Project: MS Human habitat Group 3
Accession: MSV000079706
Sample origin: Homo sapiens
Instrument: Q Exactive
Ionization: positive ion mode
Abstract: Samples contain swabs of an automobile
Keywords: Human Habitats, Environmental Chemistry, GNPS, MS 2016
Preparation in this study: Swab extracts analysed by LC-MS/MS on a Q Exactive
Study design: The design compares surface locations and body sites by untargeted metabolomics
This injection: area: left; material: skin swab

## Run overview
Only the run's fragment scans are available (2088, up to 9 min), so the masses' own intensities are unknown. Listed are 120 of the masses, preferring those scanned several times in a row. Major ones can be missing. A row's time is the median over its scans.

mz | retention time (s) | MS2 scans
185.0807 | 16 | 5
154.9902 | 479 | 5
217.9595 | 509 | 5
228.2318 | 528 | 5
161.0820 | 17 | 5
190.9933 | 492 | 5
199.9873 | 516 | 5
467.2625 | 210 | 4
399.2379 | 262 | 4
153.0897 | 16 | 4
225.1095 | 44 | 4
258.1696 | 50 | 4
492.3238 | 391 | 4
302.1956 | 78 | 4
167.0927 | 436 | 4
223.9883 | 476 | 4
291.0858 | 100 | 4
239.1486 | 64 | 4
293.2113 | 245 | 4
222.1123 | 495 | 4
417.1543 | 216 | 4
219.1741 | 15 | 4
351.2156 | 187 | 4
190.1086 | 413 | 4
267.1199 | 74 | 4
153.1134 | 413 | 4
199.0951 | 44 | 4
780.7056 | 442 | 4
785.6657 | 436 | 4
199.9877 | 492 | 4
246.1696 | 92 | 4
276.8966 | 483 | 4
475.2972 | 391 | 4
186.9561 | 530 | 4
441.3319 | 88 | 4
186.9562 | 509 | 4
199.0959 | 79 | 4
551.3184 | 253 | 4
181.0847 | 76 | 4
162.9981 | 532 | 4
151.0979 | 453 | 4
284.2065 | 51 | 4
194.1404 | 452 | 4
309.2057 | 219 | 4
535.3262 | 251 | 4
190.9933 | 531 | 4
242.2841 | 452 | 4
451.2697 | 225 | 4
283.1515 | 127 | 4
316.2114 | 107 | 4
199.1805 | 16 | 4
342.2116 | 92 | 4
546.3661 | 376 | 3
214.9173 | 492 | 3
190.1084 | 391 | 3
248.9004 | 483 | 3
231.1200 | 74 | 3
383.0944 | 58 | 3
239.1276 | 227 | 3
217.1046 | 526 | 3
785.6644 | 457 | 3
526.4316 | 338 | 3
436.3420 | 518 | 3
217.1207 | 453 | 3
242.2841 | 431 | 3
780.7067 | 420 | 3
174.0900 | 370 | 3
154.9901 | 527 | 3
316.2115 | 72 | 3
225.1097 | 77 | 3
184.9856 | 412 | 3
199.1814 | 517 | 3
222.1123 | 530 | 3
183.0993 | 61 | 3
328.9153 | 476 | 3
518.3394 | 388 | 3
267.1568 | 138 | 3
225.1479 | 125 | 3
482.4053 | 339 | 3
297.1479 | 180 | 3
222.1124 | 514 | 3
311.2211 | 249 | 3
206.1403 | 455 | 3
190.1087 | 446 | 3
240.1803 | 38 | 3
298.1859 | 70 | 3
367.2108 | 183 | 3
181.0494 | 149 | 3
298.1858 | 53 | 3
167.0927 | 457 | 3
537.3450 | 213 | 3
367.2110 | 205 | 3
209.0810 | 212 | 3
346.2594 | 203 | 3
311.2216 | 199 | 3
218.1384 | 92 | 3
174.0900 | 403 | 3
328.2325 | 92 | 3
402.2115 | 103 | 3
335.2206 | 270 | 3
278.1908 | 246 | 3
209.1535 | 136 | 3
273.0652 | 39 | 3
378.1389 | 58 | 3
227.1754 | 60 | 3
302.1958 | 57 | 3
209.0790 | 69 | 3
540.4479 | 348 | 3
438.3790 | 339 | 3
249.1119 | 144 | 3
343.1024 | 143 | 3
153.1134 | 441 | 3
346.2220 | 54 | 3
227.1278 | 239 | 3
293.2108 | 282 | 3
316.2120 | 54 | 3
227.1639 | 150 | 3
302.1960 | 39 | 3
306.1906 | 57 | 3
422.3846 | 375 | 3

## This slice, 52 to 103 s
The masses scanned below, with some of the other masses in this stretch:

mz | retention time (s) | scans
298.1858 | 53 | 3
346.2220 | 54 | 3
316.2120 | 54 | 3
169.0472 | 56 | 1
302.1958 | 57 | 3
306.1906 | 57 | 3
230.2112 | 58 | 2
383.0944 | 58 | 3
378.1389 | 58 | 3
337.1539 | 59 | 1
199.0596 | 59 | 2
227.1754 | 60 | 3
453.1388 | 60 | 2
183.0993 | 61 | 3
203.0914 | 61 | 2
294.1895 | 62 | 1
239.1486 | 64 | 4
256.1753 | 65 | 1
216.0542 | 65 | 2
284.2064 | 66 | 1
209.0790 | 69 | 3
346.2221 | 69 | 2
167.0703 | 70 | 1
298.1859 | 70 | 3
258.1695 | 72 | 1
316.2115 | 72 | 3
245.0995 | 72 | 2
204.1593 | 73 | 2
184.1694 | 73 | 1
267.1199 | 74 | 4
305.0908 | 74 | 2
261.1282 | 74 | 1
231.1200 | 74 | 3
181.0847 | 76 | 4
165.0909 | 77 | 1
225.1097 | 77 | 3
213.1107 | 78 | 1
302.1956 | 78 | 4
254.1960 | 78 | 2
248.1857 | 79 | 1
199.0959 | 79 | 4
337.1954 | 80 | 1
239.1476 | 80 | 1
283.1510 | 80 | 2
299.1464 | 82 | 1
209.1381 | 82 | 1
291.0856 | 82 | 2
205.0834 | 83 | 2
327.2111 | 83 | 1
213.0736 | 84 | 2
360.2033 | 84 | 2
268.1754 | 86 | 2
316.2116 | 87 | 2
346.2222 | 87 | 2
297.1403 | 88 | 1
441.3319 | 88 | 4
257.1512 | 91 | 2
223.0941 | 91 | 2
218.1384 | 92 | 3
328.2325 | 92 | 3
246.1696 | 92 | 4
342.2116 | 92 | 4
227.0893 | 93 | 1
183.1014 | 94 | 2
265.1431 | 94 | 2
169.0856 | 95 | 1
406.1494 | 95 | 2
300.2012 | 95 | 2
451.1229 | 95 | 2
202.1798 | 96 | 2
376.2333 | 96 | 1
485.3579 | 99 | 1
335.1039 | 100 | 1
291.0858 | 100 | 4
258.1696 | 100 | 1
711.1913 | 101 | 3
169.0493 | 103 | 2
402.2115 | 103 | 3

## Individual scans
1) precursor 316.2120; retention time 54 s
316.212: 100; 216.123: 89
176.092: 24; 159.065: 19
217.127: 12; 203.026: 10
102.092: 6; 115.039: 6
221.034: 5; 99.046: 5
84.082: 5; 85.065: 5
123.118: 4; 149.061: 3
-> Ion formula probably C16H30NO5+. This scan alone may not settle the call.
Candidates for C16H29NO5 [M+H]+, with the chance of each: COC(=O)CCC(=O)OCCN1C(C)(C)CC(O)CC1(C)C (0.26) | something else (0.74)
Peak formulas, by exact mass: m/z 316.212 C16H30NO5+ precursor | m/z 216.123 C10H18NO4+ | m/z 176.092 C7H14NO4+ | m/z 159.065 C7H11O4+ | m/z 115.039 C5H7O3+ | m/z 102.092 C5H12NO+ | m/z 85.065 C5H9O+

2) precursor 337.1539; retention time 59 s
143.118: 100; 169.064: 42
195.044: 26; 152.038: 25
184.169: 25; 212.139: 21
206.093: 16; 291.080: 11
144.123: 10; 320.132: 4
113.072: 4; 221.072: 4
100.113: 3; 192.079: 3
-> Ranked ion formulas (unconfirmed): C12H25N4O5S+, score 0.34. Low-mass fragments fit 143.118 C7H15N2O+.

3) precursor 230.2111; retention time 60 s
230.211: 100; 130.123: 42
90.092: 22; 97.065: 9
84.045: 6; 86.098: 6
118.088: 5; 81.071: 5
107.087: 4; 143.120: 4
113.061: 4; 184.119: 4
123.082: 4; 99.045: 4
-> Ion formula probably C13H28NO2+. This scan alone may not settle the call.
Peak formulas, by exact mass: m/z 230.211 C13H28NO2+ precursor | m/z 130.123 C7H16NO+ | m/z 97.065 C6H9O+ | m/z 90.092 C4H12NO+ | m/z 84.045 C4H6NO+

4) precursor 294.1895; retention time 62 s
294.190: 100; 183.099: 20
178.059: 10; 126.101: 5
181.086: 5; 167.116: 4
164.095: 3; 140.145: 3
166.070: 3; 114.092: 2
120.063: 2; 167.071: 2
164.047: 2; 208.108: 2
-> Unassigned.

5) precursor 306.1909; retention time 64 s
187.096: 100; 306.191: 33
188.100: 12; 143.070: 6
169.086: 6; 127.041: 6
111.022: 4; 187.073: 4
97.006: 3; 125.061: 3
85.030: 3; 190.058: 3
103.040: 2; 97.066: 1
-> Ranked ion formulas (unconfirmed): C14H28NO6+, score 0.23. Low-mass fragments fit 143.070 C7H11O3+.

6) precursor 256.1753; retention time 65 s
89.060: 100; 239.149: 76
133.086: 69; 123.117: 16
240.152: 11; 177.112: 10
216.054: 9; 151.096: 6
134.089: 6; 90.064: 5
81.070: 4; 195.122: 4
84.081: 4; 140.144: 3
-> Likely pentaethylene glycol, OCCOCCOCCOCCOCCO (C10H22O6, [M+NH4]+). Class: Organooxygen compounds.
Candidates for C10H22O6 [M+NH4]+, with the chance of each: pentaethylene glycol, OCCOCCOCCOCCOCCO (0.89) | something else (0.11)
Peak formulas, by exact mass: m/z 239.149 C10H23O6+ | m/z 177.112 C8H17O4+ (*CCOCCOCCOCCO) | m/z 151.096 C6H15O4+ (*OCCOCCOCCO) | m/z 123.117 C9H15+ | m/z 89.060 C4H9O2+ (*CCOCCO)

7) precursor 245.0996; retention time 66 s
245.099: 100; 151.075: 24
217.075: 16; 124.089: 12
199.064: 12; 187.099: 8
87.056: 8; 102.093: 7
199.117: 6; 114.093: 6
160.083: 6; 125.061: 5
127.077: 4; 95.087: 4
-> Composition C9H18NaO6+; not identified further. This ion alone may not settle the call.

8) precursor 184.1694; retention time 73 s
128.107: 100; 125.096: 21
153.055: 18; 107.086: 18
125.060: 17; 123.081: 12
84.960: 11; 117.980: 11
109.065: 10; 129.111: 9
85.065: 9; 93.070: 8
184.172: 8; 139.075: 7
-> Likely formula C11H21NO ([M+H]+, ion C11H22NO+).
Peak formulas, by exact mass: m/z 184.172 C11H22NO+ precursor | m/z 128.107 C7H14NO+ | m/z 107.086 C8H11+ | m/z 93.070 C7H9+ | m/z 85.065 C5H9O+

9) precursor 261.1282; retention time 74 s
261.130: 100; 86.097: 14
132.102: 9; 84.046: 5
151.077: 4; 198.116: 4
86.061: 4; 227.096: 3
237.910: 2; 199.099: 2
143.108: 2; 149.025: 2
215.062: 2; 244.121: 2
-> Low-mass fragments fit 132.102 C6H14NO2+, 86.097 C5H12N+. Often a marker: 86.097 (leucine or isoleucine immonium); isomers are possible.

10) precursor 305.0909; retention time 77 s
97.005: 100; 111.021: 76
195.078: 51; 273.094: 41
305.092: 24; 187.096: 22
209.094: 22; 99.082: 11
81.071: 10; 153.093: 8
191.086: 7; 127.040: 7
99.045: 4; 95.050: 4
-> Ion formula probably C9H23O7P2+.
Peak formulas, by exact mass: m/z 305.092 C9H23O7P2+ precursor | m/z 209.094 C8H18O4P+ | m/z 195.078 C7H16O4P+ | m/z 187.096 C9H15O4+ | m/z 111.021 C2H8O3P+ | m/z 97.005 CH6O3P+

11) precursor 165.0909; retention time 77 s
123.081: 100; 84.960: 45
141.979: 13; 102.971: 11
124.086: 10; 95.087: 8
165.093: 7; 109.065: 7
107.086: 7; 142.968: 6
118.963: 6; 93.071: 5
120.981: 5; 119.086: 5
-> Likely formula C10H12O2 ([M+H]+, ion C10H13O2+).
Peak formulas, by exact mass: m/z 165.093 C10H13O2+ precursor | m/z 123.081 C8H11O+ | m/z 119.086 C9H11+ | m/z 109.065 C7H9O+ | m/z 107.086 C8H11+

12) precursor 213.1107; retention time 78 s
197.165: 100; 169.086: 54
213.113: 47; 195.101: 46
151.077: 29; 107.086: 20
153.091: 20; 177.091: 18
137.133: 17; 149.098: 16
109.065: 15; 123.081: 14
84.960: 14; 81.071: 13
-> Precursor loses H2O to 195.101, C2H4O2 to 153.091. Low-mass fragments fit 137.133 C10H17+, 123.081 C8H11O+, 109.065 C7H9O+, 107.086 C8H11+.

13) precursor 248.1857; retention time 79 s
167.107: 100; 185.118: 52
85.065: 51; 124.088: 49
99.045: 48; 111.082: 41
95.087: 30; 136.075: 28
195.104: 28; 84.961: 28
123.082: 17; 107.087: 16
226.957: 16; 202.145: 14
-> Likely formula C12H22O4 ([M+NH4]+, ion C12H26NO4+).

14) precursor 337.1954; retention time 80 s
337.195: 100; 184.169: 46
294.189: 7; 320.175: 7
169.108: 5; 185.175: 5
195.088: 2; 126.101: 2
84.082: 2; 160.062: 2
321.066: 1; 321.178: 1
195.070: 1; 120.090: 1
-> Precursor loses HNCO to 294.189. Low-mass fragments fit 169.108 C7H13N4O+.

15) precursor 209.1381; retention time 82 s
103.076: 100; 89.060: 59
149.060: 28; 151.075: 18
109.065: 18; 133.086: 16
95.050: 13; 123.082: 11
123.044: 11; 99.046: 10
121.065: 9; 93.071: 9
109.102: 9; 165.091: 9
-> Tentatively COCCOCCOCCOCCO (C9H20O5, [M+H]+).
Candidates for C9H20O5 [M+H]+, with the chance of each: COCCOCCOCCOCCO (0.55) | something else (0.45)
Peak formulas, by exact mass: m/z 121.065 C8H9O+ | m/z 109.102 C8H13+ | m/z 109.065 C7H9O+ | m/z 103.076 C5H11O2+ | m/z 95.050 C6H7O+ | m/z 89.060 C4H9O2+

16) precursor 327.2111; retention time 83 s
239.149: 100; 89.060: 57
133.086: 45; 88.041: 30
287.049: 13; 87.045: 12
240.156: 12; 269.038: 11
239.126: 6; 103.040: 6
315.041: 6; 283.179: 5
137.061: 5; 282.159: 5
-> Low-mass fragments fit 89.060 C4H9O2+. Often a marker: 89.060 (polyethylene glycol unit); isomers are possible.

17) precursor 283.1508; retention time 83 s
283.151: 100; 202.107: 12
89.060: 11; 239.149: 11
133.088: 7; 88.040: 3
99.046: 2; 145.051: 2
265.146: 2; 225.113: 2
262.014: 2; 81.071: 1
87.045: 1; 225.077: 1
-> Ion formula probably C13H24NaO5+. This scan alone may not settle the call.

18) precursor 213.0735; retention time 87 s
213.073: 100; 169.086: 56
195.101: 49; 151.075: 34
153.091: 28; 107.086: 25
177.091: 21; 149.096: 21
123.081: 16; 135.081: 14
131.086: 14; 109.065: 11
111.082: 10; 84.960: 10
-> Ion formula probably C8H14NaO5+. This ion alone may not settle the call.

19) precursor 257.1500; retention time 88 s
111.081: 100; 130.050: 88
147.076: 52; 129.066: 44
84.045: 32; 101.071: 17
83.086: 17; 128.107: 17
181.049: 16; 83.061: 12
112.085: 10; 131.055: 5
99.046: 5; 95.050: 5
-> Likely formula C12H20N2O4 ([M+H]+, ion C12H21N2O4+).
Candidates for C12H20N2O4 [M+H]+, with the chance of each: N(2)-[(2E)-3-methylhex-2-enoyl]-glutamine, CCCC(C)=CC(=O)NC(CCC(N)=O)C(=O)O (0.07) | 5-amino-2-(hept-2-enoylamino)-5-oxopentanoic acid, CCCCC=CC(=O)NC(CCC(N)=O)C(=O)O (in silico) (0.05) | something else (0.88)
Peak formulas, by exact mass: m/z 147.076 C5H11N2O3+ | m/z 130.050 C5H8NO3+ | m/z 129.066 C5H9N2O2+ | m/z 128.107 C7H14NO+ | m/z 111.081 C7H11O+ | m/z 101.071 C4H9N2O+ | m/z 84.045 C4H6NO+ | m/z 83.086 C6H11+ | m/z 83.061 C4H7N2+

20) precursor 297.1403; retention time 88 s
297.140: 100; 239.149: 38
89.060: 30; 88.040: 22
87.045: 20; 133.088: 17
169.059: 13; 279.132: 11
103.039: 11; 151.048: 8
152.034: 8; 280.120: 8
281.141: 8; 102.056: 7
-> Low-mass fragments fit 89.060 C4H9O2+, 88.040 C3H6NO2+, 87.045 C4H7O2+. Often a marker: 89.060 (polyethylene glycol unit); isomers are possible.

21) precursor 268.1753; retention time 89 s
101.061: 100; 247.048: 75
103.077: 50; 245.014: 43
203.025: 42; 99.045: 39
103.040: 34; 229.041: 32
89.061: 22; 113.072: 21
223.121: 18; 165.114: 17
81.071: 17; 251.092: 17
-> Ion formula probably C11H26NO6+. This scan alone may not settle the call.

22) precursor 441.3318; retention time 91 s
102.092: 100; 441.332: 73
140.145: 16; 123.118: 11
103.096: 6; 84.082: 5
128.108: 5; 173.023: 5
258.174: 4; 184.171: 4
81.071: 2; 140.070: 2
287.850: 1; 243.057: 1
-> Ranked ion formulas (unconfirmed): C24H45N2O5+, score 0.18. Low-mass fragments fit 102.092 C5H12NO+.

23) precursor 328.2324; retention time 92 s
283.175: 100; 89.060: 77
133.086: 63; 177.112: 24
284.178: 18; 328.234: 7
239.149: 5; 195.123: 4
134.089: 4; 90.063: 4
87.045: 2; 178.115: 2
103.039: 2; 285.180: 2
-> Tentatively CCOCCOCCOCCOCCOCCOCCO (C14H30O7, [M+NH4]+). Class: Organooxygen compounds.
Candidates for C14H30O7 [M+NH4]+, with the chance of each: CCOCCOCCOCCOCCOCCOCCO (0.62) | something else (0.38)
Peak formulas, by exact mass: m/z 328.234 C14H34NO7+ precursor | m/z 283.175 C12H27O7+ | m/z 239.149 C10H23O6+ | m/z 195.123 C8H19O5+ | m/z 177.112 C8H17O4+ | m/z 89.060 C4H9O2+

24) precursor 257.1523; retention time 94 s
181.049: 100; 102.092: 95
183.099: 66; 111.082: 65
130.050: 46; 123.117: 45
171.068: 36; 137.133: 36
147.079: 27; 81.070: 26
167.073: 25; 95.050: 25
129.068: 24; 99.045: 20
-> Low-mass fragments fit 137.133 C10H17+, 123.117 C9H15+, 95.050 C6H7O+, 81.070 C6H9+.

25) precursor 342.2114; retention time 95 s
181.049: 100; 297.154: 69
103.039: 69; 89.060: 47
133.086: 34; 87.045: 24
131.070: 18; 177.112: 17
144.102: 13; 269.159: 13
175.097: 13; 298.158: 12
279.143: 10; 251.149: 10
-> Ion formula probably C14H32NO8+.
Peak formulas, by exact mass: m/z 297.154 C12H25O8+ | m/z 279.143 C12H23O7+ | m/z 269.159 C11H25O7+ | m/z 251.149 C11H23O6+ | m/z 181.049 C9H9O4+ | m/z 177.112 C8H17O4+ | m/z 175.097 C8H15O4+ | m/z 131.070 C6H11O3+ | m/z 103.039 C4H7O3+ | m/z 89.060 C4H9O2+ | m/z 87.045 C4H7O2+

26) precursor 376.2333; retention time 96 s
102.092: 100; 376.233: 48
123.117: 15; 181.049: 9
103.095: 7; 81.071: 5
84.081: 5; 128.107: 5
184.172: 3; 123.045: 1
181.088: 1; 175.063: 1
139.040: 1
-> Ranked ion formulas (unconfirmed): C18H34NO7+, score 0.76. If C18H34NO7+: fragment formulas: 181.049 C9H9O4+, 123.117 C9H15+, 81.071 C6H9+.

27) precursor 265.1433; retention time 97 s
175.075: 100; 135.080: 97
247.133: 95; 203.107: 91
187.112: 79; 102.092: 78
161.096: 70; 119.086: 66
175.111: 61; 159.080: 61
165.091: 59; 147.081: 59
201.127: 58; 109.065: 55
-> Precursor loses H2O to 247.133, CH2O2 + H2O to 201.127, C6H10O4 to 119.086. Low-mass fragments fit 135.080 C9H11O+, 119.086 C9H11+, 109.065 C7H9O+, 102.092 C5H12NO+.

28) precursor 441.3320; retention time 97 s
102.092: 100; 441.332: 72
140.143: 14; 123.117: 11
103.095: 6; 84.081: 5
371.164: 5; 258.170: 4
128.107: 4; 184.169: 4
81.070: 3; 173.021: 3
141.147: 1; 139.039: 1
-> Likely formula C24H44N2O5 ([M+H]+, ion C24H45N2O5+). Class: Piperidines.
Candidates for C24H44N2O5 [M+H]+, with the chance of each: CC1(C)CC(OC(=O)CCC(=O)OC2CC(C)(C)N(CCO)C(C)(C)C2)CC(C)(C)N1 (in silico) (0.16) | something else (0.84)
Peak formulas, by exact mass: m/z 441.332 C24H45N2O5+ precursor | m/z 258.170 C13H24NO4+ | m/z 140.143 C9H18N+ | m/z 128.107 C7H14NO+ | m/z 123.117 C9H15+ | m/z 102.092 C5H12NO+ | m/z 84.081 C5H10N+

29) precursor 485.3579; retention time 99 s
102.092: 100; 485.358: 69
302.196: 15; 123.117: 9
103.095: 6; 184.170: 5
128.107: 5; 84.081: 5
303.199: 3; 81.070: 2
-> Likely CC1(C)CC(OC(=O)CCC(=O)OC2CC(C)(C)N(CCO)C(C)(C)C2)CC(C)(C)N1CCO (C26H48N2O6, [M+H]+). Class: Piperidines.
Candidates for C26H48N2O6 [M+H]+, with the chance of each: CC1(C)CC(OC(=O)CCC(=O)OC2CC(C)(C)N(CCO)C(C)(C)C2)CC(C)(C)N1CCO (0.72) | CCON1C(C)(C)CC(OC(=O)CCC(=O)OC2CC(C)(C)N(OCC)C(C)(C)C2)CC1(C)C (0.04) | something else (0.24)
Peak formulas, by exact mass: m/z 485.358 C26H49N2O6+ precursor | m/z 302.196 C15H28NO5+ (*OC(=O)CCC(=O)OC1CC(C)(C)N(CCO)C(C)(C)C1) | m/z 184.170 C11H22NO+ (*C1CC(C)(C)N(CCO)C(C)(C)C1) | m/z 128.107 C7H14NO+ | m/z 123.117 C9H15+ | m/z 102.092 C5H12NO+ | m/z 84.081 C5H10N+ tetrahydropyridinium (piperidine type)

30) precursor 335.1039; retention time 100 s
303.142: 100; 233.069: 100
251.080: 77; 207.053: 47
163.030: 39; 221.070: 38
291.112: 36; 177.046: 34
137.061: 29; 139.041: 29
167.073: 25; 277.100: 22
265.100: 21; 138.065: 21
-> Likely metal adduct ion.

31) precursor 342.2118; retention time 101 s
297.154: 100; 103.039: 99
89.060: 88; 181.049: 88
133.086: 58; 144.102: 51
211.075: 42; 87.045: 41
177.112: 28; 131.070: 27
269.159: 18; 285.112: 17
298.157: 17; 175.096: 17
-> Ion formula probably C14H32NO8+.
Peak formulas, by exact mass: m/z 297.154 C12H25O8+ | m/z 269.159 C11H25O7+ | m/z 181.049 C9H9O4+ | m/z 177.112 C8H17O4+ | m/z 175.096 C8H15O4+ | m/z 131.070 C6H11O3+ | m/z 103.039 C4H7O3+ | m/z 89.060 C4H9O2+ | m/z 87.045 C4H7O2+

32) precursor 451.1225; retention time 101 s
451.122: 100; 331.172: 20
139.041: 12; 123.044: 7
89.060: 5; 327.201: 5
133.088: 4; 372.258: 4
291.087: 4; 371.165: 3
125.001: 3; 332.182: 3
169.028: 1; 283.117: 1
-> Low-mass fragments fit 123.044 C7H7O2+, 89.060 C4H9O2+. Often a marker: 89.060 (polyethylene glycol unit); isomers are possible.

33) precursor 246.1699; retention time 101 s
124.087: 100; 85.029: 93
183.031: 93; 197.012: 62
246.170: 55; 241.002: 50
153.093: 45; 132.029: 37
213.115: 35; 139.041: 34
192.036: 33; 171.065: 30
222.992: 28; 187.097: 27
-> Ion formula probably C12H24NO4+. Much of the strong signal is not assigned to this ion.

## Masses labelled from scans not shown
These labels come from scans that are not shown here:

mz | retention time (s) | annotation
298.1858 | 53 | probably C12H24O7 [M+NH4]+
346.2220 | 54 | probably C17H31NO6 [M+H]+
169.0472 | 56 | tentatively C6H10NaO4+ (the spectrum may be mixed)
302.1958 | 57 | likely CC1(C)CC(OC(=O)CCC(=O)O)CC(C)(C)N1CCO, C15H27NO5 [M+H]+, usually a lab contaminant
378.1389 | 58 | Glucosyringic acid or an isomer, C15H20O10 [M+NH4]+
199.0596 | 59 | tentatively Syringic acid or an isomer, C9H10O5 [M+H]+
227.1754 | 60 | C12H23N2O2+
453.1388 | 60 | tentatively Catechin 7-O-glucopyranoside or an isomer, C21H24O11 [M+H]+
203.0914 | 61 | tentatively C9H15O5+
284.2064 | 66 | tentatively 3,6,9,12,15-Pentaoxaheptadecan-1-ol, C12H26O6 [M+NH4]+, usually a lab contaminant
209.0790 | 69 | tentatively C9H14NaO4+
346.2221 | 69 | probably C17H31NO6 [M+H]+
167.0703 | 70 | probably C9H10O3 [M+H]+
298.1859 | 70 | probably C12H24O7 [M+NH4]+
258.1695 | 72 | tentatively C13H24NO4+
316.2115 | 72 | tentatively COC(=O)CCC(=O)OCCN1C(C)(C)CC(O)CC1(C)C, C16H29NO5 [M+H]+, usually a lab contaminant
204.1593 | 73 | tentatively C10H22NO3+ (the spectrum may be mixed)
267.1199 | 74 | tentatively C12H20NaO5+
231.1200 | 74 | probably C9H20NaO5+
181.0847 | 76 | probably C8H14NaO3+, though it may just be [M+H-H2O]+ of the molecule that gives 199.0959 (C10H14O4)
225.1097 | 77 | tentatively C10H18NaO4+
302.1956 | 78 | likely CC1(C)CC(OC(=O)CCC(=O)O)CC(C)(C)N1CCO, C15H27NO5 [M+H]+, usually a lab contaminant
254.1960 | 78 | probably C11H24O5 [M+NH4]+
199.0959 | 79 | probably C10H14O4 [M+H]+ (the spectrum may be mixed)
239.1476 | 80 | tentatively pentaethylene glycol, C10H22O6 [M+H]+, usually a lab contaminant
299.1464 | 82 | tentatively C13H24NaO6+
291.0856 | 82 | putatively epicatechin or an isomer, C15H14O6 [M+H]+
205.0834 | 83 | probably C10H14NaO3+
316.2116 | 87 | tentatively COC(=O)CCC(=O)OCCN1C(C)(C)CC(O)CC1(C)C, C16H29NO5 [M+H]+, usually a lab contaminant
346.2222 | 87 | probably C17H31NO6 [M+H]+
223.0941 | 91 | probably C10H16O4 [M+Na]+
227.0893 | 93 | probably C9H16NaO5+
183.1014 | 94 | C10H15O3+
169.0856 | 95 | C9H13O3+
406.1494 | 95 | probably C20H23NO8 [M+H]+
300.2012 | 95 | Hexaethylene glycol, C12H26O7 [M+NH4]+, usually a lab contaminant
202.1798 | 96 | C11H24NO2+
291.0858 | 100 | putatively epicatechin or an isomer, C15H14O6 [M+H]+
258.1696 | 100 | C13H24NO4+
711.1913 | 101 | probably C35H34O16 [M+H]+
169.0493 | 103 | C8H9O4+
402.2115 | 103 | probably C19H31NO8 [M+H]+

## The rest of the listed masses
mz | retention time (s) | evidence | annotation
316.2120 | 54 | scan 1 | tentatively C16H30NO5+
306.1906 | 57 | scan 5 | unlabelled
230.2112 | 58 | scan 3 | tentatively C13H28NO2+
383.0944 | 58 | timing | probably [M+Na]+ of the molecule that gives 378.1389 (Glucosyringic acid or an isomer)
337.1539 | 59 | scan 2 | unlabelled
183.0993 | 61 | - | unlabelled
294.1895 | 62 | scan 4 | unlabelled
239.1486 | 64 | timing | probably [M+H]+ of the molecule that gives 256.1753 (likely pentaethylene glycol), usually a lab contaminant
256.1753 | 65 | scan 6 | likely pentaethylene glycol, C10H22O6 [M+NH4]+, usually a lab contaminant
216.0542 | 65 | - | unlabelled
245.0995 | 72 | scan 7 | probably C9H18NaO6+
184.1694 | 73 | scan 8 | probably C11H21NO [M+H]+
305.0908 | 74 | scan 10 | tentatively C9H23O7P2+
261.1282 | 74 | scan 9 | unlabelled
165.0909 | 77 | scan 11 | probably C10H12O2 [M+H]+
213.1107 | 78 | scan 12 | unlabelled
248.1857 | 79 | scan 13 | probably C12H22O4 [M+NH4]+
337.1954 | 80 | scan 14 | unlabelled
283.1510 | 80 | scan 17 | tentatively C13H24NaO5+
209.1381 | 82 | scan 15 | tentatively COCCOCCOCCOCCO, C9H20O5 [M+H]+, usually a lab contaminant
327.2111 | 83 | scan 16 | unlabelled
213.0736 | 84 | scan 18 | tentatively C8H14NaO5+
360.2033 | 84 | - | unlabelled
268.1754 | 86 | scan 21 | tentatively C11H26NO6+
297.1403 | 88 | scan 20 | unlabelled
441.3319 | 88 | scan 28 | probably C24H44N2O5 [M+H]+
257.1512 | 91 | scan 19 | probably C12H20N2O4 [M+H]+
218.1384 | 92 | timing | probably [M+NH4]+ of the molecule that gives 223.0941 (C10H16O4)
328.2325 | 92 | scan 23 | tentatively CCOCCOCCOCCOCCOCCOCCO, C14H30O7 [M+NH4]+, usually a lab contaminant
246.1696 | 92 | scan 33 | tentatively C12H24NO4+ (the spectrum may be mixed)
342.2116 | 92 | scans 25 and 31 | tentatively C14H32NO8+
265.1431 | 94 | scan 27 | unlabelled
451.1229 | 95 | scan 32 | unlabelled
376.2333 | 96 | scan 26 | unlabelled
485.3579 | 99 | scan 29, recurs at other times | likely CC1(C)CC(OC(=O)CCC(=O)OC2CC(C)(C)N(CCO)C(C)(C)C2)CC(C)(C)N1CCO, C26H48N2O6 [M+H]+, usually a lab contaminant (perhaps background, or a peak's tail)
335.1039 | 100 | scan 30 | probably a metal adduct ion

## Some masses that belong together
- At 58 s, 2 masses probably come from one molecule, Glucosyringic acid or an isomer (C15H20O10): 378.1389 [M+NH4]+ and 383.0944 [M+Na]+.
- At 65 s, 2 masses probably come from one molecule, likely pentaethylene glycol (C10H22O6), usually a lab contaminant: 256.1753 [M+NH4]+ and 239.1486 [M+H]+.
- At 91 s, 2 masses probably come from one molecule, C10H16O4: 223.0941 [M+Na]+ and 218.1384 [M+NH4]+.